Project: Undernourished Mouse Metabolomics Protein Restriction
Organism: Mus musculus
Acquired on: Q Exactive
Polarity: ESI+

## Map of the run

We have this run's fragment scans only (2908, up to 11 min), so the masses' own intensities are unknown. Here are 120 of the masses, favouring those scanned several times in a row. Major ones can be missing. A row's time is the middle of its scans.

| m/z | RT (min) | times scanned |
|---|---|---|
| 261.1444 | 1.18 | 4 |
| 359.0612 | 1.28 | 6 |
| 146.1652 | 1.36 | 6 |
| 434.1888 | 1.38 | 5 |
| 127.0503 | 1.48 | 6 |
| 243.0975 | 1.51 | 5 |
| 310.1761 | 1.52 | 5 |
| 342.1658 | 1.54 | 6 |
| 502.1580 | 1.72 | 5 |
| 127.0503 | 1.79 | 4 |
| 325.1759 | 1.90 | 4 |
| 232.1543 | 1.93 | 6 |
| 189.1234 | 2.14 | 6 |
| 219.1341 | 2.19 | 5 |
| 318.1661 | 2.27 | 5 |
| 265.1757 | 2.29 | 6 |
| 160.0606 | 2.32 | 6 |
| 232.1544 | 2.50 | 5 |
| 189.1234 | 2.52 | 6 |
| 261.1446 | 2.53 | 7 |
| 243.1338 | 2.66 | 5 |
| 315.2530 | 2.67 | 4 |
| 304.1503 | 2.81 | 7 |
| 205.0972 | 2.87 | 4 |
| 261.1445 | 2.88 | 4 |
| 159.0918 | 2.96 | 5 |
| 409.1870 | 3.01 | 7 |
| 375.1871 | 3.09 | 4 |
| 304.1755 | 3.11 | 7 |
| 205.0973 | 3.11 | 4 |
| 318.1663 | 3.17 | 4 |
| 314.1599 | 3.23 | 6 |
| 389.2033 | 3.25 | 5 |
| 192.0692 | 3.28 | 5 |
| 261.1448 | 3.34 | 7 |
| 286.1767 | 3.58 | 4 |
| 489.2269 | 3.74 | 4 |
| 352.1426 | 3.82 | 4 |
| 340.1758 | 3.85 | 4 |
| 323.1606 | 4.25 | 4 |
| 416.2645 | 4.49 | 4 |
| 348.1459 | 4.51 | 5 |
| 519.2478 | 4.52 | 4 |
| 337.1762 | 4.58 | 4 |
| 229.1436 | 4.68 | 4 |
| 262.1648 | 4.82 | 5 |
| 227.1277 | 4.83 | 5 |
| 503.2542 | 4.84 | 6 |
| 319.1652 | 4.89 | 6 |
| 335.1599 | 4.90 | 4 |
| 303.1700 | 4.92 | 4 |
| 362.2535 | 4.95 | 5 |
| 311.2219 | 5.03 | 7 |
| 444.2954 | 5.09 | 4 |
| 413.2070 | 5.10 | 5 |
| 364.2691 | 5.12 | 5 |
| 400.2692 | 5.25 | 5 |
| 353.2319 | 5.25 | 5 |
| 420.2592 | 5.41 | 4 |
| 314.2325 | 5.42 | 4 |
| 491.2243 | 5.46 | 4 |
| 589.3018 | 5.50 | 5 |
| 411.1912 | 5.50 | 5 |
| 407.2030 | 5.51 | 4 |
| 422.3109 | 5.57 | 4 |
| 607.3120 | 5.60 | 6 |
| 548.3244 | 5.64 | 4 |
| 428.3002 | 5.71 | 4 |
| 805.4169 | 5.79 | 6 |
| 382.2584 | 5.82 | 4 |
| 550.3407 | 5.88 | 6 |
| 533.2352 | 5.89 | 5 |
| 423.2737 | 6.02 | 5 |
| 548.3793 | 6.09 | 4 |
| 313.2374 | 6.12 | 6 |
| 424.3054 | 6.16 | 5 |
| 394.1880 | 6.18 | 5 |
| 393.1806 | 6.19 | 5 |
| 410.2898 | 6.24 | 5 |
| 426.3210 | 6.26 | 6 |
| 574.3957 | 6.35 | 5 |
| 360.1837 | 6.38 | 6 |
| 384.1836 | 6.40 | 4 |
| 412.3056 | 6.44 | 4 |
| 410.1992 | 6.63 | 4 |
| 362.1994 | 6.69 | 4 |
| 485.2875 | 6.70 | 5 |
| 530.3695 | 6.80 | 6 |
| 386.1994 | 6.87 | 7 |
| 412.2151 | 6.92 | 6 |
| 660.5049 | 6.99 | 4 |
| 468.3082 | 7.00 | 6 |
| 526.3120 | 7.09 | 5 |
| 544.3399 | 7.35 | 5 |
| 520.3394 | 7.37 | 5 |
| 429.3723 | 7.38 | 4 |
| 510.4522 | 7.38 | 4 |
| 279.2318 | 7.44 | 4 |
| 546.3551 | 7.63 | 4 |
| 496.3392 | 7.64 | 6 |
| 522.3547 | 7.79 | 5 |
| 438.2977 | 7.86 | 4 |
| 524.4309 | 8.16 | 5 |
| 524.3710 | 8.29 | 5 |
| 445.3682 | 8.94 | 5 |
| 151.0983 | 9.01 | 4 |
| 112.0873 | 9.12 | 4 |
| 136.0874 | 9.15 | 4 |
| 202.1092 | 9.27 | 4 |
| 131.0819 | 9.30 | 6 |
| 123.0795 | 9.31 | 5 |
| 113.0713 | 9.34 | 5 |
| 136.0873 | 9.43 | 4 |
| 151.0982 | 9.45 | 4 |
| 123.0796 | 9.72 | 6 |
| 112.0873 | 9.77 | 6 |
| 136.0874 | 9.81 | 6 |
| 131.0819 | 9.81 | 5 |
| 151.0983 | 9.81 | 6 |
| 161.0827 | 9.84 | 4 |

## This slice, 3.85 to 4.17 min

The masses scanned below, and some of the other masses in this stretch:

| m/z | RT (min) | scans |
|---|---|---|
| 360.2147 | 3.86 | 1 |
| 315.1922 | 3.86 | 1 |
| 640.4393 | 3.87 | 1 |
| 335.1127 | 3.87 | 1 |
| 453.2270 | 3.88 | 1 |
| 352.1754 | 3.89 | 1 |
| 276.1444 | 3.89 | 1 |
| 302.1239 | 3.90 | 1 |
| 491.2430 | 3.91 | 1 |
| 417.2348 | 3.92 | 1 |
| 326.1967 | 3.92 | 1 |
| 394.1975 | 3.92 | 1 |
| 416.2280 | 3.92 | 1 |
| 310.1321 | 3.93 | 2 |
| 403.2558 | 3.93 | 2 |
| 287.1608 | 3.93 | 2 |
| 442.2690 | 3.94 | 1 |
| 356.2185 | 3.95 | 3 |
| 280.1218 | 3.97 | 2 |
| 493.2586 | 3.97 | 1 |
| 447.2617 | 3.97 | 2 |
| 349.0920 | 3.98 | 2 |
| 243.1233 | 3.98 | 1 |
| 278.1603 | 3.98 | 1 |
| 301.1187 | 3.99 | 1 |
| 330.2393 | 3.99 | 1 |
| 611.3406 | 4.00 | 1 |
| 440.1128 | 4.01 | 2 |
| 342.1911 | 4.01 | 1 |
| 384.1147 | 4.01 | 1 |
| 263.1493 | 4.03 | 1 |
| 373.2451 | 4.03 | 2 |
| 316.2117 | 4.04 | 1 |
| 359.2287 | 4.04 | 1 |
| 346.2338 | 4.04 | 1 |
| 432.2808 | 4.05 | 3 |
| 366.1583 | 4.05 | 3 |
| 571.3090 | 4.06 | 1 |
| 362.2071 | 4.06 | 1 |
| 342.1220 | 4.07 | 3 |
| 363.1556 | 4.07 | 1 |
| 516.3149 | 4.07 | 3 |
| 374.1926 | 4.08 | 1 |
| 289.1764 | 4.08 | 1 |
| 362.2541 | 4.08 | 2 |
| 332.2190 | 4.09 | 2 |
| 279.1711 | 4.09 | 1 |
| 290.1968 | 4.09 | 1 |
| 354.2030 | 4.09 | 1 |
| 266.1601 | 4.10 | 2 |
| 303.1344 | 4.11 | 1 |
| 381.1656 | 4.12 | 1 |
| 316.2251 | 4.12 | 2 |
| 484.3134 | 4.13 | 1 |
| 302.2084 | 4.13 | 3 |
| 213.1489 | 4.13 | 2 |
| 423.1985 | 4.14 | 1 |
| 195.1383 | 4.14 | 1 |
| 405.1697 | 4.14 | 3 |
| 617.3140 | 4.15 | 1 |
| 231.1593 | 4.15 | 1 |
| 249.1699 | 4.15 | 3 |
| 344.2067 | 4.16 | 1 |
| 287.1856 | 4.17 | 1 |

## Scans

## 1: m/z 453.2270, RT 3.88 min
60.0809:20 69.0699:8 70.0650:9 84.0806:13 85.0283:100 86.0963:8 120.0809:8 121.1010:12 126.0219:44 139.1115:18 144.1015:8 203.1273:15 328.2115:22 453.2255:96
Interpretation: C19H37N2O8S+; most likely C19H36N2O8S as [M+H]+. No structure assigned. Likely class: Fatty Acyls.
Chance of each structure for C19H36N2O8S [M+H]+:
- C[N+](C)(C)CC(CC(=O)[O-])OC(=O)CCCCCCCCC(=O)NCCS(=O)(=O)O (in silico) 11%
- CCCCCCCC(C(=O)NCCS(=O)(=O)O)C(=O)OC(CC(=O)[O-])C[N+](C)(C)C (in silico) 4%
- other 85%
Annotated peaks:
- 60.0809 C3H10N+
- 69.0699 C5H9+
- 70.0650 C4H8N+
- 84.0806 C5H10N+
- 85.0283 C4H5O2+
- 86.0963 C5H12N+
- 120.0809 C8H10N+
- 121.1010 C9H13+
- 126.0219 C2H8NO3S+
- 139.1115 C9H15O+
- 144.1015 C7H14NO2+
- 203.1273 C10H19O4+
- 328.2115 C17H30NO5+
- 453.2255 precursor

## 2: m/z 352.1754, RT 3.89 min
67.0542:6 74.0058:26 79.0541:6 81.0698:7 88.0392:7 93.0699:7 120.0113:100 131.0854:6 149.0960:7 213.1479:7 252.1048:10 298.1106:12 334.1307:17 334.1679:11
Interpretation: Tentative composition C18H26NO6+. This scan alone may not settle the call. Some main peaks are unassigned, so the spectrum may be mixed.

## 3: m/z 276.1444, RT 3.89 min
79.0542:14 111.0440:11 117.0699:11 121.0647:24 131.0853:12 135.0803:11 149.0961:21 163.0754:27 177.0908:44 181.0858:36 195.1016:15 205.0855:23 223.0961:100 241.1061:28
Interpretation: Ion formula C12H22NO6+; adduct and structure open.
Annotated peaks:
- 79.0542 C6H7+
- 111.0440 C6H7O2+
- 117.0699 C9H9+
- 121.0647 C8H9O+
- 131.0853 C10H11+
- 135.0803 C9H11O+
- 149.0961 C10H13O+
- 163.0754 C10H11O2+
- 177.0908 C11H13O2+
- 181.0858 C10H13O3+
- 195.1016 C11H15O3+
- 205.0855 C12H13O3+
- 223.0961 C12H15O4+ (2 H2O + NH3 lost)
- 241.1061 C12H17O5+ (H2O + NH3 lost)

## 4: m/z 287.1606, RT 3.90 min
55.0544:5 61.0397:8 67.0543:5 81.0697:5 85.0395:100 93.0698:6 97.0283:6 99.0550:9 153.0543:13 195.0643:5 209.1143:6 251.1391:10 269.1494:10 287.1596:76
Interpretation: Tentative composition C13H23N2O5+. This scan alone may not settle the call.
Annotated peaks:
- 55.0544 C4H7+
- 67.0543 C5H7+
- 81.0697 C6H9+
- 85.0395 C3H5N2O+
- 93.0698 C7H9+
- 97.0283 C5H5O2+
- 99.0550 C4H7N2O+
- 153.0543 C8H9O3+
- 195.0643 C10H11O4+
- 251.1391 C13H19N2O3+ (2 H2O lost)
- 269.1494 C13H21N2O4+ (H2O lost)
- 287.1596 precursor

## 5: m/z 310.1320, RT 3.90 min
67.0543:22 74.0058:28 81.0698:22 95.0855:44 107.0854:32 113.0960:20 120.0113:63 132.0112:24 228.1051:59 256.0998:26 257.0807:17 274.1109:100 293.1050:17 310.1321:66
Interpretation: C12H24NO6S+; most likely C12H23NO6S as [M+H]+. No structure assigned. Likely class: Carboxylic acids and derivatives.
Annotated peaks:
- 67.0543 C5H7+
- 74.0058 C2H4NS+
- 81.0698 C6H9+
- 95.0855 C7H11+
- 107.0854 C8H11+
- 113.0960 C7H13O+
- 120.0113 C3H6NO2S+
- 132.0112 C4H6NO2S+
- 228.1051 C11H18NO2S+
- 256.0998 C12H18NO3S+ (3 H2O lost)
- 274.1109 C12H20NO4S+ (2 H2O lost)
- 293.1050 C12H21O6S+ (NH3 lost)
- 310.1321 precursor

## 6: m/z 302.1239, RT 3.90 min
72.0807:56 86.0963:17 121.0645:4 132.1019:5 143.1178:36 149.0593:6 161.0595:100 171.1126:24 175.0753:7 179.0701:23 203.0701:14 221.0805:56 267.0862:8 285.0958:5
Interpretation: Tentative composition C13H20NO7+.
Annotated peaks:
- 72.0807 C4H10N+
- 86.0963 C5H12N+
- 121.0645 C8H9O+
- 132.1019 C6H14NO2+
- 149.0593 C9H9O2+
- 161.0595 C10H9O2+
- 175.0753 C11H11O2+
- 179.0701 C10H11O3+
- 203.0701 C12H11O3+
- 221.0805 C12H13O4+
- 267.0862 C13H15O6+ (H2O + NH3 lost)
- 285.0958 C13H17O7+ (NH3 lost)

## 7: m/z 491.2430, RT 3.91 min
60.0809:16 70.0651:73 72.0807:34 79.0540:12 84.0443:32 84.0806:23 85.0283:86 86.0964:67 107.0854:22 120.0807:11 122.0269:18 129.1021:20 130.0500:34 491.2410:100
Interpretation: Low-mass fragments fit 130.0500 C5H8NO3+, 129.1021 C6H13N2O+, 120.0807 C8H10N+, 107.0854 C8H11+, 86.0964 C5H12N+, 85.0283 C4H5O2+, 84.0806 C5H10N+, 84.0443 C4H6NO+, 79.0540 C6H7+, 72.0807 C4H10N+, 70.0651 C4H8N+, 60.0809 C3H10N+. Commonly read as 86.0964 (leucine or isoleucine immonium), 85.0283 (the acylcarnitine marker), 84.0806 (lysine or pipecolate immonium), though other structures fit. No confident formula. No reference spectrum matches.

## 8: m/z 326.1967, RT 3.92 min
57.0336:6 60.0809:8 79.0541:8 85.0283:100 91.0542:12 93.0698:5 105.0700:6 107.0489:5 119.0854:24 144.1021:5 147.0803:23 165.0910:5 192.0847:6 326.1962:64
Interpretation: Level 3: CAR 10:3;O | C17H27NO5 | [M+H]+.
Annotated peaks:
- 57.0336 C3H5O+
- 60.0809 C3H10N+
- 79.0541 C6H7+
- 85.0283 C4H5O2+
- 91.0542 C7H7+
- 93.0698 C7H9+
- 105.0700 C8H9+
- 107.0489 C7H7O+
- 119.0854 C9H11+
- 144.1021 C7H14NO2+
- 147.0803 C10H11O+
- 165.0910 C10H13O2+
- 326.1962 precursor

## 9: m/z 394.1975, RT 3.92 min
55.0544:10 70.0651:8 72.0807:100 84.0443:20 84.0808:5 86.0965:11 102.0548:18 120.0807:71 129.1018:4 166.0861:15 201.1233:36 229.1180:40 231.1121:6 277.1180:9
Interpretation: Likely Val-Glu-Phe, CC(C)C(N)C(=O)NC(CCC(=O)O)C(=O)NC(Cc1ccccc1)C(=O)O or a close isomer (C19H27N3O6, [M+H]+). Likely class: Carboxylic acids and derivatives.
Annotated peaks:
- 55.0544 C4H7+
- 70.0651 C4H8N+
- 72.0807 C4H10N+
- 84.0443 C4H6NO+
- 84.0808 C5H10N+
- 86.0965 C5H12N+
- 102.0548 C4H8NO2+
- 120.0807 C8H10N+
- 129.1018 C6H13N2O+
- 166.0861 C9H12NO2+
- 201.1233 C9H17N2O3+
- 229.1180 C10H17N2O4+
- 231.1121 C13H15N2O2+
- 277.1180 C14H17N2O4+

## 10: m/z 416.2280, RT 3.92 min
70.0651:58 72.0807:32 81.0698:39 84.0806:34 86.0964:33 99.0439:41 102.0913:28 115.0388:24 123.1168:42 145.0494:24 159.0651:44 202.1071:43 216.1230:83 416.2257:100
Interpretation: Tentative composition C20H34NO8+.
Annotated peaks:
- 70.0651 C4H8N+
- 72.0807 C4H10N+
- 81.0698 C6H9+
- 84.0806 C5H10N+
- 86.0964 C5H12N+
- 99.0439 C5H7O2+
- 102.0913 C5H12NO+
- 115.0388 C5H7O3+
- 123.1168 C9H15+
- 145.0494 C6H9O4+
- 159.0651 C7H11O4+
- 202.1071 C9H16NO4+
- 216.1230 C10H18NO4+
- 416.2257 precursor

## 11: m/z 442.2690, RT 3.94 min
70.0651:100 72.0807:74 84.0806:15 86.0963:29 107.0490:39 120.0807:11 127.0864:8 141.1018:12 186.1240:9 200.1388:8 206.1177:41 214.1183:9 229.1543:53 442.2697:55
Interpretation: Low-mass fragments fit 127.0864 C6H11N2O+, 120.0807 C8H10N+, 107.0490 C7H7O+, 86.0963 C5H12N+, 84.0806 C5H10N+, 72.0807 C4H10N+, 70.0651 C4H8N+. Commonly read as 86.0963 (leucine or isoleucine immonium), 70.0651 (proline immonium), though other structures fit. Formula candidates: C25H36N3O4+ 0.12. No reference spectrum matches.

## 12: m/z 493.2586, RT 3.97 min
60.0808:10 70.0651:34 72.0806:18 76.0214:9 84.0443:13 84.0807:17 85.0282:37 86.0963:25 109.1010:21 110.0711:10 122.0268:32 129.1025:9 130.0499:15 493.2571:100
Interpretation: Low-mass fragments fit 130.0499 C5H8NO3+, 129.1025 C6H13N2O+, 110.0711 C5H8N3+, 109.1010 C8H13+, 86.0963 C5H12N+, 85.0282 C4H5O2+, 84.0807 C5H10N+, 84.0443 C4H6NO+, 72.0806 C4H10N+, 70.0651 C4H8N+, 60.0808 C3H10N+. Commonly read as 110.0711 (histidine immonium), 86.0963 (leucine or isoleucine immonium), 85.0282 (the acylcarnitine marker), though other structures fit. No confident formula. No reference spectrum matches.

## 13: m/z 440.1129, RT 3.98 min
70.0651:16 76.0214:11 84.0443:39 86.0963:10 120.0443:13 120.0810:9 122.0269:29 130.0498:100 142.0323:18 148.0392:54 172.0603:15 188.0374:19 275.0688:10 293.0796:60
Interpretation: C18H22N3O8S+; most likely C18H21N3O8S as [M+H]+. No structure assigned. Likely class: Carboxylic acids and derivatives.
Chance of each structure for C18H21N3O8S [M+H]+:
- CC(=O)NC(CCC(=O)NC(CSC(=O)c1ccccc1NC=O)C(=O)O)C(=O)O (in silico) 12%
- other 88%
Annotated peaks:
- 70.0651 C4H8N+
- 76.0214 C2H6NS+
- 84.0443 C4H6NO+
- 86.0963 C5H12N+
- 120.0443 C7H6NO+
- 120.0810 C8H10N+
- 122.0269 C3H8NO2S+
- 130.0498 C5H8NO3+
- 142.0323 C6H8NOS+
- 148.0392 C8H6NO2+
- 172.0603 C7H10NO4+
- 188.0374 C7H10NO3S+
- 275.0688 C10H15N2O5S+
- 293.0796 C10H17N2O6S+

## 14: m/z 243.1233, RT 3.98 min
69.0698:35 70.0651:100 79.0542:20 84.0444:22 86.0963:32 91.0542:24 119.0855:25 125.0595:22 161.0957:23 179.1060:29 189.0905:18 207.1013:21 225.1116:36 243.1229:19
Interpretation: Mass differences fit H2O to 225.1116, 2 H2O to 207.1013, 3 H2O to 189.0905, CH2O2 + H2O to 179.1060. Low-mass fragments fit 125.0595 C7H9O2+, 119.0855 C9H11+, 91.0542 C7H7+, 86.0963 C5H12N+, 84.0444 C4H6NO+, 79.0542 C6H7+, 70.0651 C4H8N+, 69.0698 C5H9+. Commonly read as 91.0542 (benzyl or tropylium), 86.0963 (leucine or isoleucine immonium), 84.0444 (glutamate or glutamine fragment), though other structures fit. No confident formula. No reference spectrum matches.

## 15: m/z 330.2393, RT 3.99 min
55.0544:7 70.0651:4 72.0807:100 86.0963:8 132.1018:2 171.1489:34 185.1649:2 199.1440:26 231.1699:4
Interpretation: C16H32N3O4+; most likely C16H31N3O4 as [M+H]+. No structure assigned.
Chance of each structure for C16H31N3O4 [M+H]+:
- Val-Val-Leu, CC(C)CC(NC(=O)C(NC(=O)C(N)C(C)C)C(C)C)C(=O)O 29%
- Val-Val-Ile, CCC(C)C(NC(=O)C(NC(=O)C(N)C(C)C)C(C)C)C(=O)O 18%
- other 53%
Annotated peaks:
- 55.0544 C4H7+
- 70.0651 C4H8N+
- 72.0807 C4H10N+
- 86.0963 C5H12N+
- 171.1489 C9H19N2O+
- 199.1440 C10H19N2O2+
- 231.1699 C11H23N2O3+ (C5H9NO lost)

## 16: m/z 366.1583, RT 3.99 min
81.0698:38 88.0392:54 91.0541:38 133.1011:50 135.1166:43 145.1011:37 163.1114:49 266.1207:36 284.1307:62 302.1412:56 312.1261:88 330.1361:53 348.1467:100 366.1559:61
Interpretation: Formula only (level 4): C15H27NO7S, [M+H]+.
Annotated peaks:
- 81.0698 C6H9+
- 88.0392 C3H6NO2+
- 91.0541 C7H7+
- 133.1011 C10H13+
- 135.1166 C10H15+
- 145.1011 C11H13+
- 163.1114 C11H15O+
- 266.1207 C14H20NO2S+
- 284.1307 C14H22NO3S+
- 302.1412 C14H24NO4S+ (CH2O2 + H2O lost)
- 312.1261 C15H22NO4S+ (3 H2O lost)
- 330.1361 C15H24NO5S+ (2 H2O lost)
- 348.1467 C15H26NO6S+ (H2O lost)
- 366.1559 precursor

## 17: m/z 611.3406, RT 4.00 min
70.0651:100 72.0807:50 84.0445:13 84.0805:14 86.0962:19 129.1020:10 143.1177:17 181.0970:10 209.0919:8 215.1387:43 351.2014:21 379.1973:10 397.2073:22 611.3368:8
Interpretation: C28H47N6O9+; most likely C28H46N6O9 as [M+H]+. No structure assigned. Likely class: Polypeptides.
Chance of each structure for C28H46N6O9 [M+H]+:
- CC(NC(=O)C1CCCN1C(=O)C(N)CCC(=O)O)C(=O)NC(C(=O)N1CCCC1C(=O)NC(C(=O)O)C(C)C)C(C)C (in silico) 17%
- other 83%
Annotated peaks:
- 70.0651 C4H8N+
- 72.0807 C4H10N+
- 84.0445 C4H6NO+
- 84.0805 C5H10N+
- 86.0962 C5H12N+
- 129.1020 C6H13N2O+
- 143.1177 C7H15N2O+
- 181.0970 C9H13N2O2+
- 209.0919 C10H13N2O3+
- 215.1387 C10H19N2O3+
- 397.2073 C18H29N4O6+
- 611.3368 precursor

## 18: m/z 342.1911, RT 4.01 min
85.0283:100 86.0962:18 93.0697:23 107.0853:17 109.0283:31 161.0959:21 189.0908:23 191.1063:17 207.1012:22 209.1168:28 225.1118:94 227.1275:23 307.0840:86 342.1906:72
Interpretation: Lipid: CAR 10:3;O2 (C17H27NO6, [M+H]+).
Annotated peaks:
- 85.0283 C4H5O2+
- 86.0962 C5H12N+
- 93.0697 C7H9+
- 107.0853 C8H11+
- 109.0283 C6H5O2+
- 161.0959 C11H13O+
- 191.1063 C12H15O2+
- 207.1012 C12H15O3+
- 209.1168 C12H17O3+
- 225.1118 C12H17O4+
- 227.1275 C12H19O4+
- 342.1906 precursor

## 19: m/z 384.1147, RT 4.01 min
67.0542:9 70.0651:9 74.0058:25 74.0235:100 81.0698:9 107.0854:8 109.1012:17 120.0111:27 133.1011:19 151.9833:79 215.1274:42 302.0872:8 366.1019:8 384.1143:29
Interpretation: Low-mass fragments fit 133.1011 C10H13+, 109.1012 C8H13+, 107.0854 C8H11+, 81.0698 C6H9+, 74.0235 C2H4NO2+, 70.0651 C4H8N+, 67.0542 C5H7+. Formula candidates: C14H26NO7S2+ 0.31. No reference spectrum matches.

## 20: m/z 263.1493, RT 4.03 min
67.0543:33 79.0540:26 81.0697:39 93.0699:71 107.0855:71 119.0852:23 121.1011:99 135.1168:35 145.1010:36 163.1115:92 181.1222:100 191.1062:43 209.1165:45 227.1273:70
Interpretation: C12H23O6+; most likely C12H22O6 as [M+H]+. No structure assigned.
Annotated peaks:
- 67.0543 C5H7+
- 79.0540 C6H7+
- 81.0697 C6H9+
- 93.0699 C7H9+
- 107.0855 C8H11+
- 119.0852 C9H11+
- 121.1011 C9H13+
- 135.1168 C10H15+
- 145.1010 C11H13+
- 163.1115 C11H15O+
- 181.1222 C11H17O2+
- 191.1062 C12H15O2+
- 209.1165 C12H17O3+ (3 H2O lost)
- 227.1273 C12H19O4+ (2 H2O lost)

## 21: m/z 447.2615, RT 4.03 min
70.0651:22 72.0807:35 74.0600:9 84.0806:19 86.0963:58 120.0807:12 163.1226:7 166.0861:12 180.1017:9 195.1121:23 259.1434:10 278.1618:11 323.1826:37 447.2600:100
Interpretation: Low-mass fragments fit 163.1226 C10H15N2+, 120.0807 C8H10N+, 86.0963 C5H12N+, 84.0806 C5H10N+, 74.0600 C3H8NO+, 72.0807 C4H10N+, 70.0651 C4H8N+. Commonly read as 120.0807 (phenylalanine immonium), 86.0963 (leucine or isoleucine immonium), 84.0806 (lysine or pipecolate immonium), though other structures fit. No confident formula. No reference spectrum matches.

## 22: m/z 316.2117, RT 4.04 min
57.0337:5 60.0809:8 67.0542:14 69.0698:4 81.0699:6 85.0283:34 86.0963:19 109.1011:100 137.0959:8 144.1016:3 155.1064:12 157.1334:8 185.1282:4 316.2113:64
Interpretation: Tentatively the lipid CAR 9:1;O (C16H29NO5, [M+H]+).
Annotated peaks:
- 57.0337 C3H5O+
- 60.0809 C3H10N+
- 67.0542 C5H7+
- 81.0699 C6H9+
- 85.0283 C4H5O2+
- 86.0963 C5H12N+
- 109.1011 C8H13+
- 137.0959 C9H13O+
- 155.1064 C9H15O2+
- 316.2113 precursor

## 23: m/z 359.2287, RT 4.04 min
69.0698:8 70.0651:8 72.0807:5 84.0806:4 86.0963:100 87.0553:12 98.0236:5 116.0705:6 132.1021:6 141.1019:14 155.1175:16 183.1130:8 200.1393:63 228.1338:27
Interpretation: C16H31N4O5+; most likely C16H30N4O5 as [M+H]+. No structure assigned. Likely class: Polypeptides.
Chance of each structure for C16H30N4O5 [M+H]+:
- Asn-Ile-Ile, CCC(C)C(NC(=O)C(NC(=O)C(N)CC(N)=O)C(C)CC)C(=O)O 10%
- Asn-Ile-Leu, CCC(C)C(NC(=O)C(N)CC(N)=O)C(=O)NC(CC(C)C)C(=O)O 4%
- Asn-Leu-Ile, CCC(C)C(NC(=O)C(CC(C)C)NC(=O)C(N)CC(N)=O)C(=O)O 4%
- other 82%
Annotated peaks:
- 69.0698 C5H9+
- 70.0651 C4H8N+
- 72.0807 C4H10N+
- 84.0806 C5H10N+
- 86.0963 C5H12N+
- 87.0553 C3H7N2O+
- 98.0236 C4H4NO2+
- 116.0705 C5H10NO2+
- 132.1021 C6H14NO2+
- 141.1019 C7H13N2O+
- 155.1175 C8H15N2O+
- 183.1130 C9H15N2O2+
- 200.1393 C9H18N3O2+
- 228.1338 C10H18N3O3+

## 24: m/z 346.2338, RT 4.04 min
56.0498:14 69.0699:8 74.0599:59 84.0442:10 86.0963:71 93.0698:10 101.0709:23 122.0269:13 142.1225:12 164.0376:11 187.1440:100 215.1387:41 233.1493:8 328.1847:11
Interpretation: C16H32N3O5+; most likely C16H31N3O5 as [M+H]+. No structure assigned. Likely class: Polypeptides.
Chance of each structure for C16H31N3O5 [M+H]+:
- Thr-Ile-Ile, CCC(C)C(NC(=O)C(NC(=O)C(N)C(C)O)C(C)CC)C(=O)O 13%
- Thr-Ile-Leu, CCC(C)C(NC(=O)C(N)C(C)O)C(=O)NC(CC(C)C)C(=O)O 7%
- Thr-Leu-Ile, CCC(C)C(NC(=O)C(CC(C)C)NC(=O)C(N)C(C)O)C(=O)O 5%
- other 75%
Annotated peaks:
- 56.0498 C3H6N+
- 69.0699 C5H9+
- 74.0599 C3H8NO+
- 84.0442 C4H6NO+
- 86.0963 C5H12N+
- 93.0698 C7H9+
- 101.0709 C4H9N2O+
- 142.1225 C8H16NO+
- 187.1440 C9H19N2O2+
- 215.1387 C10H19N2O3+
- 233.1493 C10H21N2O4+

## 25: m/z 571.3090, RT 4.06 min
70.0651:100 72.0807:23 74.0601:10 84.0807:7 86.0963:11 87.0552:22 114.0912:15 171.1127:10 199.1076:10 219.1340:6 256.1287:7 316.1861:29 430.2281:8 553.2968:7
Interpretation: C25H43N6O9+; most likely C25H42N6O9 as [M+H]+. No structure assigned. Likely class: Polypeptides.
Annotated peaks:
- 70.0651 C4H8N+
- 72.0807 C4H10N+
- 74.0601 C3H8NO+
- 84.0807 C5H10N+
- 86.0963 C5H12N+
- 87.0552 C3H7N2O+
- 114.0912 C6H12NO+
- 171.1127 C8H15N2O2+
- 199.1076 C9H15N2O3+
- 219.1340 C9H19N2O4+
- 256.1287 C11H18N3O4+
- 316.1861 C14H26N3O5+
- 430.2281 C18H32N5O7+
- 553.2968 C25H41N6O8+ (H2O lost)

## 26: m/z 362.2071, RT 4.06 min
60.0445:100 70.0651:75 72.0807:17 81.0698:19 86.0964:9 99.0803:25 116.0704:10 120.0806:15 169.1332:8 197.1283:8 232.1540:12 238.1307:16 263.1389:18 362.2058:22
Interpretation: Tentatively Val-Phe-Pro, CC(C)C(N)C(=O)NC(Cc1ccccc1)C(=O)N1CCCC1C(=O)O or a related isomer (C19H27N3O4, [M+H]+).
Annotated peaks:
- 60.0445 C2H6NO+
- 70.0651 C4H8N+
- 72.0807 C4H10N+
- 81.0698 C6H9+
- 86.0964 C5H12N+
- 99.0803 C6H11O+
- 116.0704 C5H10NO2+
- 120.0806 C8H10N+
- 169.1332 C9H17N2O+
- 197.1283 C10H17N2O2+
- 232.1540 C11H22NO4+
- 238.1307 C12H18N2O3+•
- 263.1389 C14H19N2O3+ (C5H9NO lost)
- 362.2058 precursor

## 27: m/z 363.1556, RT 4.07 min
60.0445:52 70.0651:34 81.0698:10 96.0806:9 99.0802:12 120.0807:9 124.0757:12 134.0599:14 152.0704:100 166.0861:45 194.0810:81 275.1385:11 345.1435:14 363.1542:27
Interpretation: Ion formula C18H23N2O6+; adduct and structure open.
Annotated peaks:
- 60.0445 C2H6NO+
- 70.0651 C4H8N+
- 81.0698 C6H9+
- 96.0806 C6H10N+
- 99.0802 C6H11O+
- 120.0807 C8H10N+
- 124.0757 C7H10NO+
- 134.0599 C8H8NO+
- 152.0704 C8H10NO2+
- 166.0861 C9H12NO2+
- 194.0810 C10H12NO3+
- 275.1385 C15H19N2O3+ (C3H4O3 lost)
- 345.1435 C18H21N2O5+ (H2O lost)
- 363.1542 precursor

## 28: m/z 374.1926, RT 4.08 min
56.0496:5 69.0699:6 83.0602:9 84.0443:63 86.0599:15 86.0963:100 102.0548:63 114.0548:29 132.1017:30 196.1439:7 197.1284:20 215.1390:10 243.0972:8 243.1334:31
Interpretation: C16H28N3O7+; most likely C16H27N3O7 as [M+H]+. No structure assigned.
Annotated peaks:
- 56.0496 C3H6N+
- 69.0699 C5H9+
- 83.0602 C4H7N2+
- 84.0443 C4H6NO+
- 86.0599 C4H8NO+
- 86.0963 C5H12N+
- 102.0548 C4H8NO2+
- 114.0548 C5H8NO2+
- 132.1017 C6H14NO2+
- 196.1439 C10H18N3O+
- 197.1284 C10H17N2O2+
- 215.1390 C10H19N2O3+
- 243.0972 C10H15N2O5+
- 243.1334 C11H19N2O4+

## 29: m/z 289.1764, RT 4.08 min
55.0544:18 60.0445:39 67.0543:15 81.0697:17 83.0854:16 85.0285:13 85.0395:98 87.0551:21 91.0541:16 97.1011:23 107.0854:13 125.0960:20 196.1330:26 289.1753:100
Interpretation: Low-mass fragments fit 125.0960 C8H13O+, 107.0854 C8H11+, 97.1011 C7H13+, 91.0541 C7H7+, 87.0551 C3H7N2O+, 85.0395 C3H5N2O+, 85.0285 C4H5O2+, 83.0854 C6H11+, 81.0697 C6H9+, 67.0543 C5H7+, 60.0445 C2H6NO+, 55.0544 C4H7+. Commonly read as 91.0541 (benzyl or tropylium), though other structures fit. Formula candidates: C13H25N2O5+ 0.45. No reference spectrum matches.

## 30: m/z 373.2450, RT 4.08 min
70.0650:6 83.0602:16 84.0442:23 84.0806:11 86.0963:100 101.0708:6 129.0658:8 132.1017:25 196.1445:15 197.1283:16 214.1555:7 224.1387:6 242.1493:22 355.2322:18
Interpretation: C17H33N4O5+; most likely C17H32N4O5 as [M+H]+. No structure assigned.
Chance of each structure for C17H32N4O5 [M+H]+:
- Gln-Ile-Leu, CCC(C)C(NC(=O)C(N)CCC(N)=O)C(=O)NC(CC(C)C)C(=O)O 8%
- Gln-Leu-Ile, CCC(C)C(NC(=O)C(CC(C)C)NC(=O)C(N)CCC(N)=O)C(=O)O 5%
- Gln-Leu-Leu, CC(C)CC(NC(=O)C(CC(C)C)NC(=O)C(N)CCC(N)=O)C(=O)O 5%
- other 82%
Annotated peaks:
- 70.0650 C4H8N+
- 83.0602 C4H7N2+
- 84.0442 C4H6NO+
- 84.0806 C5H10N+
- 86.0963 C5H12N+
- 101.0708 C4H9N2O+
- 129.0658 C5H9N2O2+
- 132.1017 C6H14NO2+
- 196.1445 C10H18N3O+
- 197.1283 C10H17N2O2+
- 214.1555 C10H20N3O2+
- 224.1387 C11H18N3O2+
- 242.1493 C11H20N3O3+
- 355.2322 C17H31N4O4+ (H2O lost)

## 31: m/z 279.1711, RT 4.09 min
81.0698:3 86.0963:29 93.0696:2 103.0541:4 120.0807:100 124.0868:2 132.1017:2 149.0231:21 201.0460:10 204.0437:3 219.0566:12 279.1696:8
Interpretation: C15H23N2O3+; most likely C15H22N2O3 as [M+H]+. No structure assigned. Likely class: Carboxylic acids and derivatives.
Chance of each structure for C15H22N2O3 [M+H]+:
- H-Leu-Phe-OH, CC(C)CC(N)C(=O)NC(Cc1ccccc1)C(=O)O 12%
- H-Phe-Leu-OH, CC(C)CC(NC(=O)C(N)Cc1ccccc1)C(=O)O 6%
- H-Ile-Phe, CCC(C)C(N)C(=O)NC(Cc1ccccc1)C(=O)O 5%
- Phenylalanylisoleucine, CCC(C)C(NC(=O)C(N)Cc1ccccc1)C(=O)O 3%
- other 74%
Annotated peaks:
- 86.0963 C5H12N+
- 103.0541 C8H7+
- 120.0807 C8H10N+
- 149.0231 C8H5O3+
- 279.1696 precursor

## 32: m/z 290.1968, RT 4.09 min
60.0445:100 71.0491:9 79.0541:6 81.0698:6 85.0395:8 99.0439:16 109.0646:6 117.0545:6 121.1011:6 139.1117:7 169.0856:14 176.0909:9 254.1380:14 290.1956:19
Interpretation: Tentative composition C14H28NO5+.
Annotated peaks:
- 60.0445 C2H6NO+
- 71.0491 C4H7O+
- 79.0541 C6H7+
- 81.0698 C6H9+
- 99.0439 C5H7O2+
- 109.0646 C7H9O+
- 117.0545 C5H9O3+
- 121.1011 C9H13+
- 139.1117 C9H15O+
- 176.0909 C7H14NO4+
- 290.1956 precursor

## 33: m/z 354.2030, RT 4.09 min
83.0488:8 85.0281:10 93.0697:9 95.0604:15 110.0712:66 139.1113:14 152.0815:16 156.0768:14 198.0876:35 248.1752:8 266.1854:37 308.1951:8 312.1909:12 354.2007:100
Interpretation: C17H28N3O5+; most likely C17H27N3O5 as [M+H]+. No structure assigned. Likely class: Carboxylic acids and derivatives.
Annotated peaks:
- 83.0488 C5H7O+
- 85.0281 C4H5O2+
- 93.0697 C7H9+
- 95.0604 C5H7N2+
- 110.0712 C5H8N3+
- 139.1113 C9H15O+
- 152.0815 C7H10N3O+
- 156.0768 C6H10N3O2+
- 198.0876 C8H12N3O3+
- 248.1752 C14H22N3O+
- 266.1854 C14H24N3O2+ (C3H4O3 lost)
- 312.1909 C15H26N3O4+ (C2H2O lost)
- 354.2007 precursor

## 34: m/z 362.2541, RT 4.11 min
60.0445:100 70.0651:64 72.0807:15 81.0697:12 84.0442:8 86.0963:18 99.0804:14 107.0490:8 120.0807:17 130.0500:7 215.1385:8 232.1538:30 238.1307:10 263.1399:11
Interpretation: Formula candidates: C18H36NO6+ 0.90. The first would be C18H35NO6 as [M+H]+. Under C18H36NO6+: peaks explained: 232.1538 C11H22NO4+, 130.0500 C5H8NO3+, 120.0807 C8H10N+, 107.0490 C7H7O+, 99.0804 C6H11O+, 86.0963 C5H12N+, 84.0442 C4H6NO+, 81.0697 C6H9+, 72.0807 C4H10N+, 70.0651 C4H8N+, 60.0445 C2H6NO+. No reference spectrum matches.

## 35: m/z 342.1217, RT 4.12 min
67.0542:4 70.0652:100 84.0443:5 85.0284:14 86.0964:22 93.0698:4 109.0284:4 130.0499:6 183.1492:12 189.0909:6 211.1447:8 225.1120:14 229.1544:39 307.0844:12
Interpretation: Tentative composition C12H24NO8S+.
Annotated peaks:
- 67.0542 C5H7+
- 85.0284 C4H5O2+
- 93.0698 C7H9+
- 109.0284 C6H5O2+
- 307.0844 C12H19O7S+ (H2O + NH3 lost)

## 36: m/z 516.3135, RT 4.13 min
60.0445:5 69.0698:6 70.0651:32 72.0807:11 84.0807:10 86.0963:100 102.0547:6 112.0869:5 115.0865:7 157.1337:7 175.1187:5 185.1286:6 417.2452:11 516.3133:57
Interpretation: C22H42N7O7+; most likely C22H41N7O7 as [M+H]+. No structure assigned. This scan alone may not settle the call.
Annotated peaks:
- 60.0445 C2H6NO+
- 69.0698 C5H9+
- 70.0651 C4H8N+
- 72.0807 C4H10N+
- 84.0807 C5H10N+
- 86.0963 C5H12N+
- 102.0547 C4H8NO2+
- 112.0869 C5H10N3+
- 115.0865 C5H11N2O+
- 157.1337 C8H17N2O+
- 175.1187 C6H15N4O2+
- 185.1286 C9H17N2O2+
- 417.2452 C17H33N6O6+ (C5H9NO lost)
- 516.3133 precursor

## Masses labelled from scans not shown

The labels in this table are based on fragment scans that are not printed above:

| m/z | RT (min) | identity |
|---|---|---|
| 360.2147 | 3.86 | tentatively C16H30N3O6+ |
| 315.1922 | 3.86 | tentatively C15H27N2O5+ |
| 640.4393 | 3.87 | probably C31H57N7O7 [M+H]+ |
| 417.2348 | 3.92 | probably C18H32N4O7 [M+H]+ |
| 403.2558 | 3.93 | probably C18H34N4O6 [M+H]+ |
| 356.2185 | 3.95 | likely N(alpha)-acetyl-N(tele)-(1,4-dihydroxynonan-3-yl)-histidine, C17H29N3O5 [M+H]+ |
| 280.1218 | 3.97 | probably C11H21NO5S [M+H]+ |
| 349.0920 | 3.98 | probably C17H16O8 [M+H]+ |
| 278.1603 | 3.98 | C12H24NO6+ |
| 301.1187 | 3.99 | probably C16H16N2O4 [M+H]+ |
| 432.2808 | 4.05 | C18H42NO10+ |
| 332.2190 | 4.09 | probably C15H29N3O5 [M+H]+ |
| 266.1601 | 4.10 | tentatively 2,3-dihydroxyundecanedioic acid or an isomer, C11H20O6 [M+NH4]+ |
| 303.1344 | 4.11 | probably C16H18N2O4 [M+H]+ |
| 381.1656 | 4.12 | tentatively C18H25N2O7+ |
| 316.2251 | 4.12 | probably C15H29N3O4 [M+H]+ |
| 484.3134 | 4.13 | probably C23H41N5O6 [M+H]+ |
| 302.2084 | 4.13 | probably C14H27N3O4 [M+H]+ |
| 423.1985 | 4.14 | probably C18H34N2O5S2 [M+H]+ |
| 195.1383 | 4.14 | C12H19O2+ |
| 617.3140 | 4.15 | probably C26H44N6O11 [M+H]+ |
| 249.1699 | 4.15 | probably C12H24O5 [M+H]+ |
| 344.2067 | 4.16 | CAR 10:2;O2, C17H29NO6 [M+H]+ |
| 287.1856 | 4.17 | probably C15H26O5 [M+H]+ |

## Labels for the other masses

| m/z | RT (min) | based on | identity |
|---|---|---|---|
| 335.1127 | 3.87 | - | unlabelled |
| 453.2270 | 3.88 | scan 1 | probably C19H36N2O8S [M+H]+ |
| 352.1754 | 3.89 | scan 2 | tentatively C18H26NO6+ (the spectrum may be mixed) |
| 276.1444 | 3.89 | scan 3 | C12H22NO6+ |
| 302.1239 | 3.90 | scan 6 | tentatively C13H20NO7+ |
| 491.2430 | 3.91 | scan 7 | unlabelled |
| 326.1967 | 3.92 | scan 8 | CAR 10:3;O, C17H27NO5 [M+H]+ |
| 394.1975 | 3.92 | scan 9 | likely Val-Glu-Phe or an isomer, C19H27N3O6 [M+H]+ |
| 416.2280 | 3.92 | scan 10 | tentatively C20H34NO8+ |
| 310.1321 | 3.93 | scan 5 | probably C12H23NO6S [M+H]+ |
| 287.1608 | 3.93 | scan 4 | tentatively C13H23N2O5+ |
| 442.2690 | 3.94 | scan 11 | unlabelled |
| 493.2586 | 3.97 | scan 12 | unlabelled |
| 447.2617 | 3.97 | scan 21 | unlabelled |
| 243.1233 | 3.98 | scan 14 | unlabelled |
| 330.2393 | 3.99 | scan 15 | probably C16H31N3O4 [M+H]+ |
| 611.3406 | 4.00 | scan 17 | probably C28H46N6O9 [M+H]+ |
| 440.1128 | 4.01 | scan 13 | probably C18H21N3O8S [M+H]+ |
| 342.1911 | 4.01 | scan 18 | CAR 10:3;O2, C17H27NO6 [M+H]+ |
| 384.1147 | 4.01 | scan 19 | unlabelled |
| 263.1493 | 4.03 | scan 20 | probably C12H22O6 [M+H]+ |
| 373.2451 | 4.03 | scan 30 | probably C17H32N4O5 [M+H]+ |
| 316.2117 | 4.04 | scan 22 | tentatively CAR 9:1;O, C16H29NO5 [M+H]+ |
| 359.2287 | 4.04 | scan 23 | probably C16H30N4O5 [M+H]+ |
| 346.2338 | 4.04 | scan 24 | probably C16H31N3O5 [M+H]+ |
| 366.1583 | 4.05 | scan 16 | probably C15H27NO7S [M+H]+ |
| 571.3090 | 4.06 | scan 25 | probably C25H42N6O9 [M+H]+ |
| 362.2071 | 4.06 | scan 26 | tentatively Val-Phe-Pro or an isomer, C19H27N3O4 [M+H]+ |
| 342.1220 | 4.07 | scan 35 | tentatively C12H24NO8S+ |
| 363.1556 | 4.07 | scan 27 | C18H23N2O6+ |
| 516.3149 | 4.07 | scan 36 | probably C22H41N7O7 [M+H]+ |
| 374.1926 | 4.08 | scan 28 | probably C16H27N3O7 [M+H]+ |
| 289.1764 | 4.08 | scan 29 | unlabelled |
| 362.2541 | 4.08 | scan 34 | unlabelled |
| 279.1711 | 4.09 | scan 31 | probably C15H22N2O3 [M+H]+ |
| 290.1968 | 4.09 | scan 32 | tentatively C14H28NO5+ |
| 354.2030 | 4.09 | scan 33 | probably C17H27N3O5 [M+H]+ |
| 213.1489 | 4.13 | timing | probably [M+H-2H2O]+ of the molecule that gives 249.1699 (C12H24O5) |
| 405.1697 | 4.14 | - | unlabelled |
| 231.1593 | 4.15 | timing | probably [M+H-H2O]+ of the molecule that gives 249.1699 (C12H24O5) |

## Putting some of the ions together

- At 4.15 min, 3 masses probably come from one molecule, C12H24O5: 249.1699 [M+H]+, 231.1593 [M+H-H2O]+ and 213.1489 [M+H-2H2O]+.